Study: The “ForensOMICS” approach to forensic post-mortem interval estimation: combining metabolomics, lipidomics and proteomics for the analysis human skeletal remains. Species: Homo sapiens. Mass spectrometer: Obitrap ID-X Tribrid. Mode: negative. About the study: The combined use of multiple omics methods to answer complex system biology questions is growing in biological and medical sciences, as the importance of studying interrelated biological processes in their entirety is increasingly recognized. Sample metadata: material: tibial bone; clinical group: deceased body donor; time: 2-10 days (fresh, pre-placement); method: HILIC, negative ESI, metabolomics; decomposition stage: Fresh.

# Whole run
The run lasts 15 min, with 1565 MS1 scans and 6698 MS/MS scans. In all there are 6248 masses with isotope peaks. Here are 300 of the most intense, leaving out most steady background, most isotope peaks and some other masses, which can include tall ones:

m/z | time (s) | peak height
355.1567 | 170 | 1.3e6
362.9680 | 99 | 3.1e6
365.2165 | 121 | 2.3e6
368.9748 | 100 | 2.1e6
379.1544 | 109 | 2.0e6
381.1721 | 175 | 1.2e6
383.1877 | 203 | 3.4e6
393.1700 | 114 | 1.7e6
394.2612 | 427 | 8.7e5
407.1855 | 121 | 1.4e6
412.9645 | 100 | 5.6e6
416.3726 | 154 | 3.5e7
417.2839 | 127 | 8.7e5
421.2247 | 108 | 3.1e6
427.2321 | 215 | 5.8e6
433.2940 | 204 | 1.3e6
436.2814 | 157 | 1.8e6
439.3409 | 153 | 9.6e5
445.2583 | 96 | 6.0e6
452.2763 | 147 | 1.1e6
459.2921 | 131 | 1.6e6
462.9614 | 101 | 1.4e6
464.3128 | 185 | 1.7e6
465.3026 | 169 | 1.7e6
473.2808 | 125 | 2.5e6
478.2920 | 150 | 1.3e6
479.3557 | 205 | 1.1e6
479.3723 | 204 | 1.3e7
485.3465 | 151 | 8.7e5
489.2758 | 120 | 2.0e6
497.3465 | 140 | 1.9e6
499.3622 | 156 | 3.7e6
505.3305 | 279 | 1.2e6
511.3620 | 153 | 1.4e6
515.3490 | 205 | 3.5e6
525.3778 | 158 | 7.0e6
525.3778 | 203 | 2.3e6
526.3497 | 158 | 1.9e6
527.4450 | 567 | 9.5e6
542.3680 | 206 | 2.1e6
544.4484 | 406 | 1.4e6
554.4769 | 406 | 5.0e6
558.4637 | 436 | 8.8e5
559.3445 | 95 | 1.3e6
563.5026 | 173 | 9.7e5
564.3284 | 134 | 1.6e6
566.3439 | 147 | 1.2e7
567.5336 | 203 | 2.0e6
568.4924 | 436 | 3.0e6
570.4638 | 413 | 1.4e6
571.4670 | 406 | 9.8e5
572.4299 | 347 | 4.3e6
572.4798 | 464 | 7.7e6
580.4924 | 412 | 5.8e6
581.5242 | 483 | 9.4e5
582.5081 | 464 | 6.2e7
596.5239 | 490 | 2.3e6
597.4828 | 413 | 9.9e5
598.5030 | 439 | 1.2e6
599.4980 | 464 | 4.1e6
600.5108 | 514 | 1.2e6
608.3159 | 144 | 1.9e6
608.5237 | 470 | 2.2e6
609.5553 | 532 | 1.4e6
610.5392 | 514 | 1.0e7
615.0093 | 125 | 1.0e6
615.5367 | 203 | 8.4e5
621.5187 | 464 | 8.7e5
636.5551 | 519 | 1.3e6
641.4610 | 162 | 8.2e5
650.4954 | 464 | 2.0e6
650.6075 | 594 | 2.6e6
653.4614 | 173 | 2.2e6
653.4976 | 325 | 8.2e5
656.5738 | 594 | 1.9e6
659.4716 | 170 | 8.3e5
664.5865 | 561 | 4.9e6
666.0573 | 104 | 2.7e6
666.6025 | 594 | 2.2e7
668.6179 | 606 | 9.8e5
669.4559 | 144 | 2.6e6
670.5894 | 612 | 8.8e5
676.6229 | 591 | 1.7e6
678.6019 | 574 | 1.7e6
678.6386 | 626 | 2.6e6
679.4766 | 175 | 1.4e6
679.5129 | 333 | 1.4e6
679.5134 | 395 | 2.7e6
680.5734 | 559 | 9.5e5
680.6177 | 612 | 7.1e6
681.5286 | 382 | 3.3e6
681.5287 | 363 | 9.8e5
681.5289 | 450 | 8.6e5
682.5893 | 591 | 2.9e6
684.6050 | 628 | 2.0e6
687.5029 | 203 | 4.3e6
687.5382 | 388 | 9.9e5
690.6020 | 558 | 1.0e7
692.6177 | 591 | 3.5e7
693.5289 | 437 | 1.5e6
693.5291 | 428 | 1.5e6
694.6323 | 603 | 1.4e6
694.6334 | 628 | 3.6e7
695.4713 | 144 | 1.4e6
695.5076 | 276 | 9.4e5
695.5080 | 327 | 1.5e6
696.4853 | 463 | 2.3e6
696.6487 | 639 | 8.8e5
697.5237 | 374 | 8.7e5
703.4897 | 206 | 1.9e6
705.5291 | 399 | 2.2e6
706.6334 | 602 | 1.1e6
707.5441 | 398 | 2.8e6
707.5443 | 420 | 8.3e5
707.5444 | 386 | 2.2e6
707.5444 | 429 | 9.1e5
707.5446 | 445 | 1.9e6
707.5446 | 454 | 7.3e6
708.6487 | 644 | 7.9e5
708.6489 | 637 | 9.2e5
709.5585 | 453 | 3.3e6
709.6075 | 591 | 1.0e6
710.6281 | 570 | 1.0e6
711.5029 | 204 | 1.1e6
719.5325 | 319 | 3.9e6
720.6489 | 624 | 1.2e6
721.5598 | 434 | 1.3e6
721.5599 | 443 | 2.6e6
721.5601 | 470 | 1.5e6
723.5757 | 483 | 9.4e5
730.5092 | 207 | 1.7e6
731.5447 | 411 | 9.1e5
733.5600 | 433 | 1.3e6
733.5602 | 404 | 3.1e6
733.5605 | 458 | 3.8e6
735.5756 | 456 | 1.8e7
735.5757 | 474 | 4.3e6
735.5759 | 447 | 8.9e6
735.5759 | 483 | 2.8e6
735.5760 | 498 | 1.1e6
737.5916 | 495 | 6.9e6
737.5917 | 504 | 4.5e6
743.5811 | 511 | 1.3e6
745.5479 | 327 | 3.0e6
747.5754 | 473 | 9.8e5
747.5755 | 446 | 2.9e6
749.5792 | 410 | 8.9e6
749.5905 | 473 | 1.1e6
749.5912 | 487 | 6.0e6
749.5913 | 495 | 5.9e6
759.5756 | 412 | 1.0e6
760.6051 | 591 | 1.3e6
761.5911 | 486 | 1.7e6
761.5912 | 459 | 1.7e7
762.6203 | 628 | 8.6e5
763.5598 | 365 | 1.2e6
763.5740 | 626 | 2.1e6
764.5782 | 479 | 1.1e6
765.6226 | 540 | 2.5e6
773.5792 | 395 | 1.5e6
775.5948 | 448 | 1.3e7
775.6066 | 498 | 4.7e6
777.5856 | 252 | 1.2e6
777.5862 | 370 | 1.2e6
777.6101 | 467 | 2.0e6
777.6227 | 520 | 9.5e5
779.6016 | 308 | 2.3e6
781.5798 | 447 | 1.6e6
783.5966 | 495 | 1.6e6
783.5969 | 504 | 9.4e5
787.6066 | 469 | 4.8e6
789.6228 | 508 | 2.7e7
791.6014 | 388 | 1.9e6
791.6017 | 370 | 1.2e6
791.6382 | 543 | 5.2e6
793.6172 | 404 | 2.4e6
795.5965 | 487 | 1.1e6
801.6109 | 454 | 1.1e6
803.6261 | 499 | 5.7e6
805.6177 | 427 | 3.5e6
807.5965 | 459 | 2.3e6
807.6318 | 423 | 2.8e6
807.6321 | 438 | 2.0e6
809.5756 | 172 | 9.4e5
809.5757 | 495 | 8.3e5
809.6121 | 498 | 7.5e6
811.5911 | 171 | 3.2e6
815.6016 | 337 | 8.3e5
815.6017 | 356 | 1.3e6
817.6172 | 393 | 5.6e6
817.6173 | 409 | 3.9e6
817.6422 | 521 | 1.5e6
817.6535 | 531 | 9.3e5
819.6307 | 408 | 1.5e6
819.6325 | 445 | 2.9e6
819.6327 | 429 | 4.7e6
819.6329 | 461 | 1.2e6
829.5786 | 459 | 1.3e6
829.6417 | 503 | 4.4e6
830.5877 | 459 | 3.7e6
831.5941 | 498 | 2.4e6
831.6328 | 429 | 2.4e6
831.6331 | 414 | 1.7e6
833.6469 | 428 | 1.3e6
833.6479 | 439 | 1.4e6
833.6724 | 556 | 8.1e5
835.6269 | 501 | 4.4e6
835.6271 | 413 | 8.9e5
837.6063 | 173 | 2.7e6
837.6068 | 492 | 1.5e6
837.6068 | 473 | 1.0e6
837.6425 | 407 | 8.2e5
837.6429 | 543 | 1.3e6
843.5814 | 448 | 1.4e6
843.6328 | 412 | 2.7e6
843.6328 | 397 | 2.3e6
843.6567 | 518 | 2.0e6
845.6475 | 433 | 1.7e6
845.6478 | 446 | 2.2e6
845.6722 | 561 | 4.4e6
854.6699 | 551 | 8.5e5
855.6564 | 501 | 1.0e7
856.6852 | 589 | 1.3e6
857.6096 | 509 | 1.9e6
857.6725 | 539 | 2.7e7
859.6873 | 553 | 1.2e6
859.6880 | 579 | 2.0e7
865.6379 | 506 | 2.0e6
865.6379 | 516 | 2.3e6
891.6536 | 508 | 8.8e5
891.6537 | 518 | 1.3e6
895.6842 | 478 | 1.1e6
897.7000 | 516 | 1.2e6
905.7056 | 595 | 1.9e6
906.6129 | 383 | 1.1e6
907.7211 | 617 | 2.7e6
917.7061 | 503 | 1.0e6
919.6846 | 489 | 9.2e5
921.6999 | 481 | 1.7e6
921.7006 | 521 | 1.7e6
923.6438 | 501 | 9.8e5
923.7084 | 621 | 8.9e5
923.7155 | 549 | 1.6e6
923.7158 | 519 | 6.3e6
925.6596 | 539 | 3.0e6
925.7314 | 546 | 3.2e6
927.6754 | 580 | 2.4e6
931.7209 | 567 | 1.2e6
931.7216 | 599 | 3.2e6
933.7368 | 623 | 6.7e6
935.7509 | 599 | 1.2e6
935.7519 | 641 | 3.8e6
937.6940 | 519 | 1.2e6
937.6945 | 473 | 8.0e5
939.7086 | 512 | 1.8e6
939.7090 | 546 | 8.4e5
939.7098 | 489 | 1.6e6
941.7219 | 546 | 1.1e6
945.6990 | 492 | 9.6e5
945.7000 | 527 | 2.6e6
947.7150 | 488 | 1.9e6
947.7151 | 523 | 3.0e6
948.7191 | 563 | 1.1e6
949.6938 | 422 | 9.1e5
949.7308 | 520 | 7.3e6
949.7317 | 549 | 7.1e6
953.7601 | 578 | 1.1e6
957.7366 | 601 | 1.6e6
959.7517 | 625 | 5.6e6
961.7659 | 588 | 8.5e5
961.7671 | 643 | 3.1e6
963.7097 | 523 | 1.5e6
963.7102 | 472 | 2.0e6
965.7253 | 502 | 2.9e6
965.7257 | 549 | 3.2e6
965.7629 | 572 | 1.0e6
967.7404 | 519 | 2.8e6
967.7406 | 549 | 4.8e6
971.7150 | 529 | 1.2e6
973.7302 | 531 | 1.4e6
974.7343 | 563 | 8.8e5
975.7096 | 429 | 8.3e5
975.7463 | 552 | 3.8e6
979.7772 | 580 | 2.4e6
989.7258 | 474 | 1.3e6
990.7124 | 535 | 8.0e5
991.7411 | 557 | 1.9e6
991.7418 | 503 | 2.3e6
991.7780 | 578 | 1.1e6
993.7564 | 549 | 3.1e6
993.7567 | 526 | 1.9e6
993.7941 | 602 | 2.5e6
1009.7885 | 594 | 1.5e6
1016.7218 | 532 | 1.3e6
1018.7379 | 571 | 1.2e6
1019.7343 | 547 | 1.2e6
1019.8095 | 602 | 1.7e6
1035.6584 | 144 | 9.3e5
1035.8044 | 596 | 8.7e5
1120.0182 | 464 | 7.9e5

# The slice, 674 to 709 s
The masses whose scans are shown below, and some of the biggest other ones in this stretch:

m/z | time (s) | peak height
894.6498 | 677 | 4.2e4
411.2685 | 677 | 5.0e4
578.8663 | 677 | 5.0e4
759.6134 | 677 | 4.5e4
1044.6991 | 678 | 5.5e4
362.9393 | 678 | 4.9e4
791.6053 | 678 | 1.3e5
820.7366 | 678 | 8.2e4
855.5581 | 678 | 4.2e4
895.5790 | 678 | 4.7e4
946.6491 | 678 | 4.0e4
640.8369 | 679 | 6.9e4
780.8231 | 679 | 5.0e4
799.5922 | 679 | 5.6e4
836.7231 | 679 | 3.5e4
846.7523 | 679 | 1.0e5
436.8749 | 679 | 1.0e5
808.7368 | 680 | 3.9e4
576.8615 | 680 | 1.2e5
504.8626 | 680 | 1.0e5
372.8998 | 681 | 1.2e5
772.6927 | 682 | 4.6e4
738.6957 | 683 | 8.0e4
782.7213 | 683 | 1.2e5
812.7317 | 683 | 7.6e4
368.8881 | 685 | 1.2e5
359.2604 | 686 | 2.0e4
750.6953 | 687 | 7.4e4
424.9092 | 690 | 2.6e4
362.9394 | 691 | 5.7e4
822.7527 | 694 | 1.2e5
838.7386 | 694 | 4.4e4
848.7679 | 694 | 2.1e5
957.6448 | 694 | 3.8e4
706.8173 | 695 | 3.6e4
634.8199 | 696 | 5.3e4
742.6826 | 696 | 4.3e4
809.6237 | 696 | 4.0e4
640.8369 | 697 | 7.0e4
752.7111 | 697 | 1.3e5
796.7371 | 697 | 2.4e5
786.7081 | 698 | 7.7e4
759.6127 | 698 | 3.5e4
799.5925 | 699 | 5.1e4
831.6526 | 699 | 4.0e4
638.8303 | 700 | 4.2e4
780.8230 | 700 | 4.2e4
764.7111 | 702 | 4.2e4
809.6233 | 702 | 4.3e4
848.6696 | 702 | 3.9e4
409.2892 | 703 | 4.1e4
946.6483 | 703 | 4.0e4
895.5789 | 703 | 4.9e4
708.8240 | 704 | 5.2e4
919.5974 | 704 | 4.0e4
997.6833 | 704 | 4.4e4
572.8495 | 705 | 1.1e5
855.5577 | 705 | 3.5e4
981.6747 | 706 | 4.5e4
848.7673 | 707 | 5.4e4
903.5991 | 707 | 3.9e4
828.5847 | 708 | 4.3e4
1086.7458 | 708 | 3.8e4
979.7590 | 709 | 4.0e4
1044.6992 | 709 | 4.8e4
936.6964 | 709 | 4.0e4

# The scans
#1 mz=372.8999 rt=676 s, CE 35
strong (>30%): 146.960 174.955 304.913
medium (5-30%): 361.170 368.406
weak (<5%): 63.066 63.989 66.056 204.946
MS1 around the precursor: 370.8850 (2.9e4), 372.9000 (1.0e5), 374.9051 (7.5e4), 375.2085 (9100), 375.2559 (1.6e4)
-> Likely inorganic or metal-containing ion.

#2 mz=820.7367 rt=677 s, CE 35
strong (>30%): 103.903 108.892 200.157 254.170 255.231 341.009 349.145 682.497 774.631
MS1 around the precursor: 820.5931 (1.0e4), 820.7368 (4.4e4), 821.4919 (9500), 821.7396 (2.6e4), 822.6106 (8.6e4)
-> Ion formula probably C51H98NO6-.

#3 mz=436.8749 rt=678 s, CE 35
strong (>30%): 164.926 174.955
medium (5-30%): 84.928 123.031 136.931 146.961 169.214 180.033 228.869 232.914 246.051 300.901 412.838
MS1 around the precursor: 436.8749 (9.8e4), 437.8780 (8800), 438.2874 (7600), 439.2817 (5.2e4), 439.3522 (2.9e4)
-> Likely inorganic or metal-containing ion.

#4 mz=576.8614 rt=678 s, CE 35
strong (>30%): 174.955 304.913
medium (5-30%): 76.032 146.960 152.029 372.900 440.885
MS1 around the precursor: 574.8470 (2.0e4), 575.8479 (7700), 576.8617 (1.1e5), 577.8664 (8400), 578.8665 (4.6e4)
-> Likely inorganic or metal-containing ion.

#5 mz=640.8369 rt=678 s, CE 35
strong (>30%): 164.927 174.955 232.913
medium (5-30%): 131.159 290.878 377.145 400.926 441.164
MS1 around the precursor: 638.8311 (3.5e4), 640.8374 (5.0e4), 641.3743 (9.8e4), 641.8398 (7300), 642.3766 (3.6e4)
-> Likely inorganic or metal-containing ion. The spectrum may be mixed.

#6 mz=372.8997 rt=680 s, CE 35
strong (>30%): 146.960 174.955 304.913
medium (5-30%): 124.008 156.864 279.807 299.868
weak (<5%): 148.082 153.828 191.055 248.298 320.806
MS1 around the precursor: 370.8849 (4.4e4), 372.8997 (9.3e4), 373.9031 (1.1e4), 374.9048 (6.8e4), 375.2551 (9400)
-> Likely inorganic or metal-containing ion.

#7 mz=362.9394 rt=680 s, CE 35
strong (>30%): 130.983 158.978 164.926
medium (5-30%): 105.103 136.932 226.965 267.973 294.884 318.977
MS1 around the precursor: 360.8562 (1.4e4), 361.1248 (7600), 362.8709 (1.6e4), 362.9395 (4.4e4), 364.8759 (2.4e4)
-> Likely inorganic or metal-containing ion.

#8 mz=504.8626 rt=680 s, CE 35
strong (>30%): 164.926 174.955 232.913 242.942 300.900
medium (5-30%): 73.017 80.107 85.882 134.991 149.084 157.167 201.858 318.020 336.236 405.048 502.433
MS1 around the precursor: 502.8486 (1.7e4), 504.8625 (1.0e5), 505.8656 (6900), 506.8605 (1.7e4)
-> Likely inorganic or metal-containing ion.

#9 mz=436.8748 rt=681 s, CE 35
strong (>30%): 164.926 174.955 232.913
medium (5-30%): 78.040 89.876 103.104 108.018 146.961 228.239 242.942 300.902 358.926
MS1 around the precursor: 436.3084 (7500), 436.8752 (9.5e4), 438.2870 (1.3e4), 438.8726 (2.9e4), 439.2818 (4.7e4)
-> Likely inorganic or metal-containing ion.

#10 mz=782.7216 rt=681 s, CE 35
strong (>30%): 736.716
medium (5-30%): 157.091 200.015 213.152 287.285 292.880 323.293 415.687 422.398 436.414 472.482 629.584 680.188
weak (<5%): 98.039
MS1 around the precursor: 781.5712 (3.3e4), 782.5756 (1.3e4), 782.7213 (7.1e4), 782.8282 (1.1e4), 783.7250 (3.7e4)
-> Ion formula C48H96NO6-; adduct and structure open. Class: Sphingolipids.
Annotated peaks:
- 323.293: C21H39O2-
- 422.398: C27H52NO2-
- 436.414: C28H54NO2-
- 736.716: C47H94NO4-

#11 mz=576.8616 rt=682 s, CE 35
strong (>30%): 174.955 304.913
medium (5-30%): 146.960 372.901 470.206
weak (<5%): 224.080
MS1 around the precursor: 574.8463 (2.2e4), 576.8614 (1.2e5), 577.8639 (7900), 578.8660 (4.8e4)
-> Likely inorganic or metal-containing ion.

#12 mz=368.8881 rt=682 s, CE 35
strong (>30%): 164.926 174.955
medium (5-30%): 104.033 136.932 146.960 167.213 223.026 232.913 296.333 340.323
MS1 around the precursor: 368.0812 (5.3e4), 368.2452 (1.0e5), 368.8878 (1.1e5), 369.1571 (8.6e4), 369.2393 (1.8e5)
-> Likely inorganic or metal-containing ion. The spectrum may be mixed.

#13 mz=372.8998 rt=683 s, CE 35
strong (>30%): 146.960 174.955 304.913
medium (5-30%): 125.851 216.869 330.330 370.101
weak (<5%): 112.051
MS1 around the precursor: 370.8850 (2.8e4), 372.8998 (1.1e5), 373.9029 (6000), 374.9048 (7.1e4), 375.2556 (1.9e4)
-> Likely inorganic or metal-containing ion.

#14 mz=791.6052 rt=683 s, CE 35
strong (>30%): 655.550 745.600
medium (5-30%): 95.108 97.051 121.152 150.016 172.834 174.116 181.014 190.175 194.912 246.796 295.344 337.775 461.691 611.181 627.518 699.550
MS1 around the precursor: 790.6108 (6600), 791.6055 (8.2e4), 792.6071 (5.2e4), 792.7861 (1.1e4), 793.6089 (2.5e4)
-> Precursor loses CH2O2 to 745.600.

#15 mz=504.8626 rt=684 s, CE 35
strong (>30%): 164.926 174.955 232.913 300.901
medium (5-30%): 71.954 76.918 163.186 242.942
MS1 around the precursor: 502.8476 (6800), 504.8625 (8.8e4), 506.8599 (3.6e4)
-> Likely inorganic or metal-containing ion.

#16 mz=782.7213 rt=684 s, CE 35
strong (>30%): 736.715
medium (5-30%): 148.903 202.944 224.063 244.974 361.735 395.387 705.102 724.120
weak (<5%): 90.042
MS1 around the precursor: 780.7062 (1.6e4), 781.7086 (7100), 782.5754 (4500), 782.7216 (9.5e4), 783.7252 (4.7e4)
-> Ion formula C48H96NO6-; adduct and structure open. Class: Sphingolipids.
Annotated peaks:
- 395.387: C26H51O2-
- 736.715: C47H94NO4-

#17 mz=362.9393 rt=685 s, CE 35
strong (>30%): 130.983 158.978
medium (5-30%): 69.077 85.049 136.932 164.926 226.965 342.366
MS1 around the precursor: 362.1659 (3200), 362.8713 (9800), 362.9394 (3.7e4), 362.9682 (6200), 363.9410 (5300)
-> Likely inorganic or metal-containing ion.

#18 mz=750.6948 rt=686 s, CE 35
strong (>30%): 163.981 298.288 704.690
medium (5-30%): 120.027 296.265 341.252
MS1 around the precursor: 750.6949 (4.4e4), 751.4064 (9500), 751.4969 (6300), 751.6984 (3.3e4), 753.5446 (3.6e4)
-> Ion formula probably C47H92NO5-.

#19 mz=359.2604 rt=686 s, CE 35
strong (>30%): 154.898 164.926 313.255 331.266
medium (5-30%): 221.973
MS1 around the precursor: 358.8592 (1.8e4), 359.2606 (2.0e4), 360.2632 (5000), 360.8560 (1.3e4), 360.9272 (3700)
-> Precursor loses CO to 331.266, CH2O2 to 313.255. The spectrum may be mixed.

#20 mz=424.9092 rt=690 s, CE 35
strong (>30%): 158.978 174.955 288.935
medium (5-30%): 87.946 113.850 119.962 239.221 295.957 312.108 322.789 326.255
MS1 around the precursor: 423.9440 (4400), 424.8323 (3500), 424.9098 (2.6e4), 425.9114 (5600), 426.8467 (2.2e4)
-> Likely inorganic or metal-containing ion.

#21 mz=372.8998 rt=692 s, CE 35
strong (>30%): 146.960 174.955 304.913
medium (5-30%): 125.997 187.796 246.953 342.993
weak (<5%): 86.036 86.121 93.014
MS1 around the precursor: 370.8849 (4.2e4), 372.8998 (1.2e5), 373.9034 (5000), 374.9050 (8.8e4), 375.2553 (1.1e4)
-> Likely inorganic or metal-containing ion.

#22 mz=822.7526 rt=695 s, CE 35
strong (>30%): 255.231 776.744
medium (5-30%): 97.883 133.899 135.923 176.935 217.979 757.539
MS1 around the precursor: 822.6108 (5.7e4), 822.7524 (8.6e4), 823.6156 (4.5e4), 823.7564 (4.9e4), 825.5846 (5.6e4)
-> Ion formula C51H100NO6-; adduct and structure open.
Annotated peaks:
- 255.231: C16H31O2-
- 776.744: C50H98NO4-

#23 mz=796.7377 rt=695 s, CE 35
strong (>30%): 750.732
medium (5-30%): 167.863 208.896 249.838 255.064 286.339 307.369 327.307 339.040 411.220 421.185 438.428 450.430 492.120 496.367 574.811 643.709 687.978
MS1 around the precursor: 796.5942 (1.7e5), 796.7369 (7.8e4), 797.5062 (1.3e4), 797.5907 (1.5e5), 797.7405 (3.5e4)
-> Ion formula C49H98NO6-; adduct and structure open. Class: Sphingolipids.
Annotated peaks:
- 438.428: C28H56NO2-
- 450.430: C29H56NO2-
- 643.709: C46H91-
- 750.732: C48H96NO4-

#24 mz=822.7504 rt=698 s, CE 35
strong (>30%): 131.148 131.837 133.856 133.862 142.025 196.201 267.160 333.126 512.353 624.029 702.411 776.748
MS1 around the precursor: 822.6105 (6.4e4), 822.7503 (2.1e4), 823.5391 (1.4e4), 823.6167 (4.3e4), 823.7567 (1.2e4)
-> Ion formula probably C51H100NO6-. This scan alone may not settle the call. Some main peaks are unassigned, so the spectrum may be mixed. The spectrum may be mixed.

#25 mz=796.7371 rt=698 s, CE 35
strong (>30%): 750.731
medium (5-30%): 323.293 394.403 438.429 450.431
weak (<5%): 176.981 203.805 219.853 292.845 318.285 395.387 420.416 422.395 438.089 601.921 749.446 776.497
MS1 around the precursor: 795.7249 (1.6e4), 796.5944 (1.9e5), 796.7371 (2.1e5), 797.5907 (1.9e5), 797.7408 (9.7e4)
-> Ion formula C49H98NO6-; adduct and structure open. Class: Sphingolipids.
Annotated peaks:
- 323.293: C21H39O2-
- 394.403: C26H52NO-
- 395.387: C26H51O2-
- 438.429: C28H56NO2-
- 750.731: C48H96NO4-

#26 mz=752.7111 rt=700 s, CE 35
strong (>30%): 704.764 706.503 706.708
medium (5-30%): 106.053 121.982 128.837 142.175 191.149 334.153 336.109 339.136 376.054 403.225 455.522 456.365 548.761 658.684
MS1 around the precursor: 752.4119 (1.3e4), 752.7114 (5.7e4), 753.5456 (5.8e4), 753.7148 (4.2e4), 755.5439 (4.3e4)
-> Ion formula probably C47H94NO5-.

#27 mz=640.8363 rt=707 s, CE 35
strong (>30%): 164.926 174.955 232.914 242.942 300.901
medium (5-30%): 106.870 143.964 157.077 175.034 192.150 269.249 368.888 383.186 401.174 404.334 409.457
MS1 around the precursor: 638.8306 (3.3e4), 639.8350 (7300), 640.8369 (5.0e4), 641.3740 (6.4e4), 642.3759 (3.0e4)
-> Likely inorganic or metal-containing ion. The spectrum may be mixed.

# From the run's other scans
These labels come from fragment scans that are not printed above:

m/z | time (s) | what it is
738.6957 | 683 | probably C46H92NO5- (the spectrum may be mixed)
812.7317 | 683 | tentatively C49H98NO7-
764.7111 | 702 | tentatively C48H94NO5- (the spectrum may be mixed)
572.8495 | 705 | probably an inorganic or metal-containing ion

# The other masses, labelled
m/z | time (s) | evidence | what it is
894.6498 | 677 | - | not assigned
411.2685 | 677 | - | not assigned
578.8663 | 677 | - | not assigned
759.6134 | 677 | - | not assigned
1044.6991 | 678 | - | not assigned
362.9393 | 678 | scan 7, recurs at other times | probably an inorganic or metal-containing ion (perhaps background, or a peak's tail)
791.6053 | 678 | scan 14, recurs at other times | not assigned (perhaps background, or a peak's tail)
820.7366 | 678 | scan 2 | tentatively C51H98NO6-
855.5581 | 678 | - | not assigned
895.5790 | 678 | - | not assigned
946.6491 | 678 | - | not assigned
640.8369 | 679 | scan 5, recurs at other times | probably an inorganic or metal-containing ion (perhaps background, or a peak's tail)
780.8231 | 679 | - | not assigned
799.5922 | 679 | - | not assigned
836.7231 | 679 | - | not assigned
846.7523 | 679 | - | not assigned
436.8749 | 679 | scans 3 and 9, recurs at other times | probably an inorganic or metal-containing ion (perhaps background, or a peak's tail)
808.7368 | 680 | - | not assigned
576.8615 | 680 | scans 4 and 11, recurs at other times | probably an inorganic or metal-containing ion (perhaps background, or a peak's tail)
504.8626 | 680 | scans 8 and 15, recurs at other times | probably an inorganic or metal-containing ion (perhaps background, or a peak's tail)
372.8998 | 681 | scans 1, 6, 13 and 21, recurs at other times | probably an inorganic or metal-containing ion (perhaps background, or a peak's tail)
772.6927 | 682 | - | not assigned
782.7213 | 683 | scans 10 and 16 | C48H96NO6-
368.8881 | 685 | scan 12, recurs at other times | probably an inorganic or metal-containing ion (perhaps background, or a peak's tail)
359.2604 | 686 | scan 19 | not assigned
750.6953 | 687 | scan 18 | tentatively C47H92NO5-
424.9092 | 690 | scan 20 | probably an inorganic or metal-containing ion
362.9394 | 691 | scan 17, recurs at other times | probably an inorganic or metal-containing ion (perhaps background, or a peak's tail)
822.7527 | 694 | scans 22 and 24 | C51H100NO6-
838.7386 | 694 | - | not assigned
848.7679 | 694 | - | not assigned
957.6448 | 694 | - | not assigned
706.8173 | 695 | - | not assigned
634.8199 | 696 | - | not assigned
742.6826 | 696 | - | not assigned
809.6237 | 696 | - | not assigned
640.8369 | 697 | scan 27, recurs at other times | probably an inorganic or metal-containing ion (perhaps background, or a peak's tail)
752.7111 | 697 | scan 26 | tentatively C47H94NO5-
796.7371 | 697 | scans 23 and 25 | C49H98NO6-
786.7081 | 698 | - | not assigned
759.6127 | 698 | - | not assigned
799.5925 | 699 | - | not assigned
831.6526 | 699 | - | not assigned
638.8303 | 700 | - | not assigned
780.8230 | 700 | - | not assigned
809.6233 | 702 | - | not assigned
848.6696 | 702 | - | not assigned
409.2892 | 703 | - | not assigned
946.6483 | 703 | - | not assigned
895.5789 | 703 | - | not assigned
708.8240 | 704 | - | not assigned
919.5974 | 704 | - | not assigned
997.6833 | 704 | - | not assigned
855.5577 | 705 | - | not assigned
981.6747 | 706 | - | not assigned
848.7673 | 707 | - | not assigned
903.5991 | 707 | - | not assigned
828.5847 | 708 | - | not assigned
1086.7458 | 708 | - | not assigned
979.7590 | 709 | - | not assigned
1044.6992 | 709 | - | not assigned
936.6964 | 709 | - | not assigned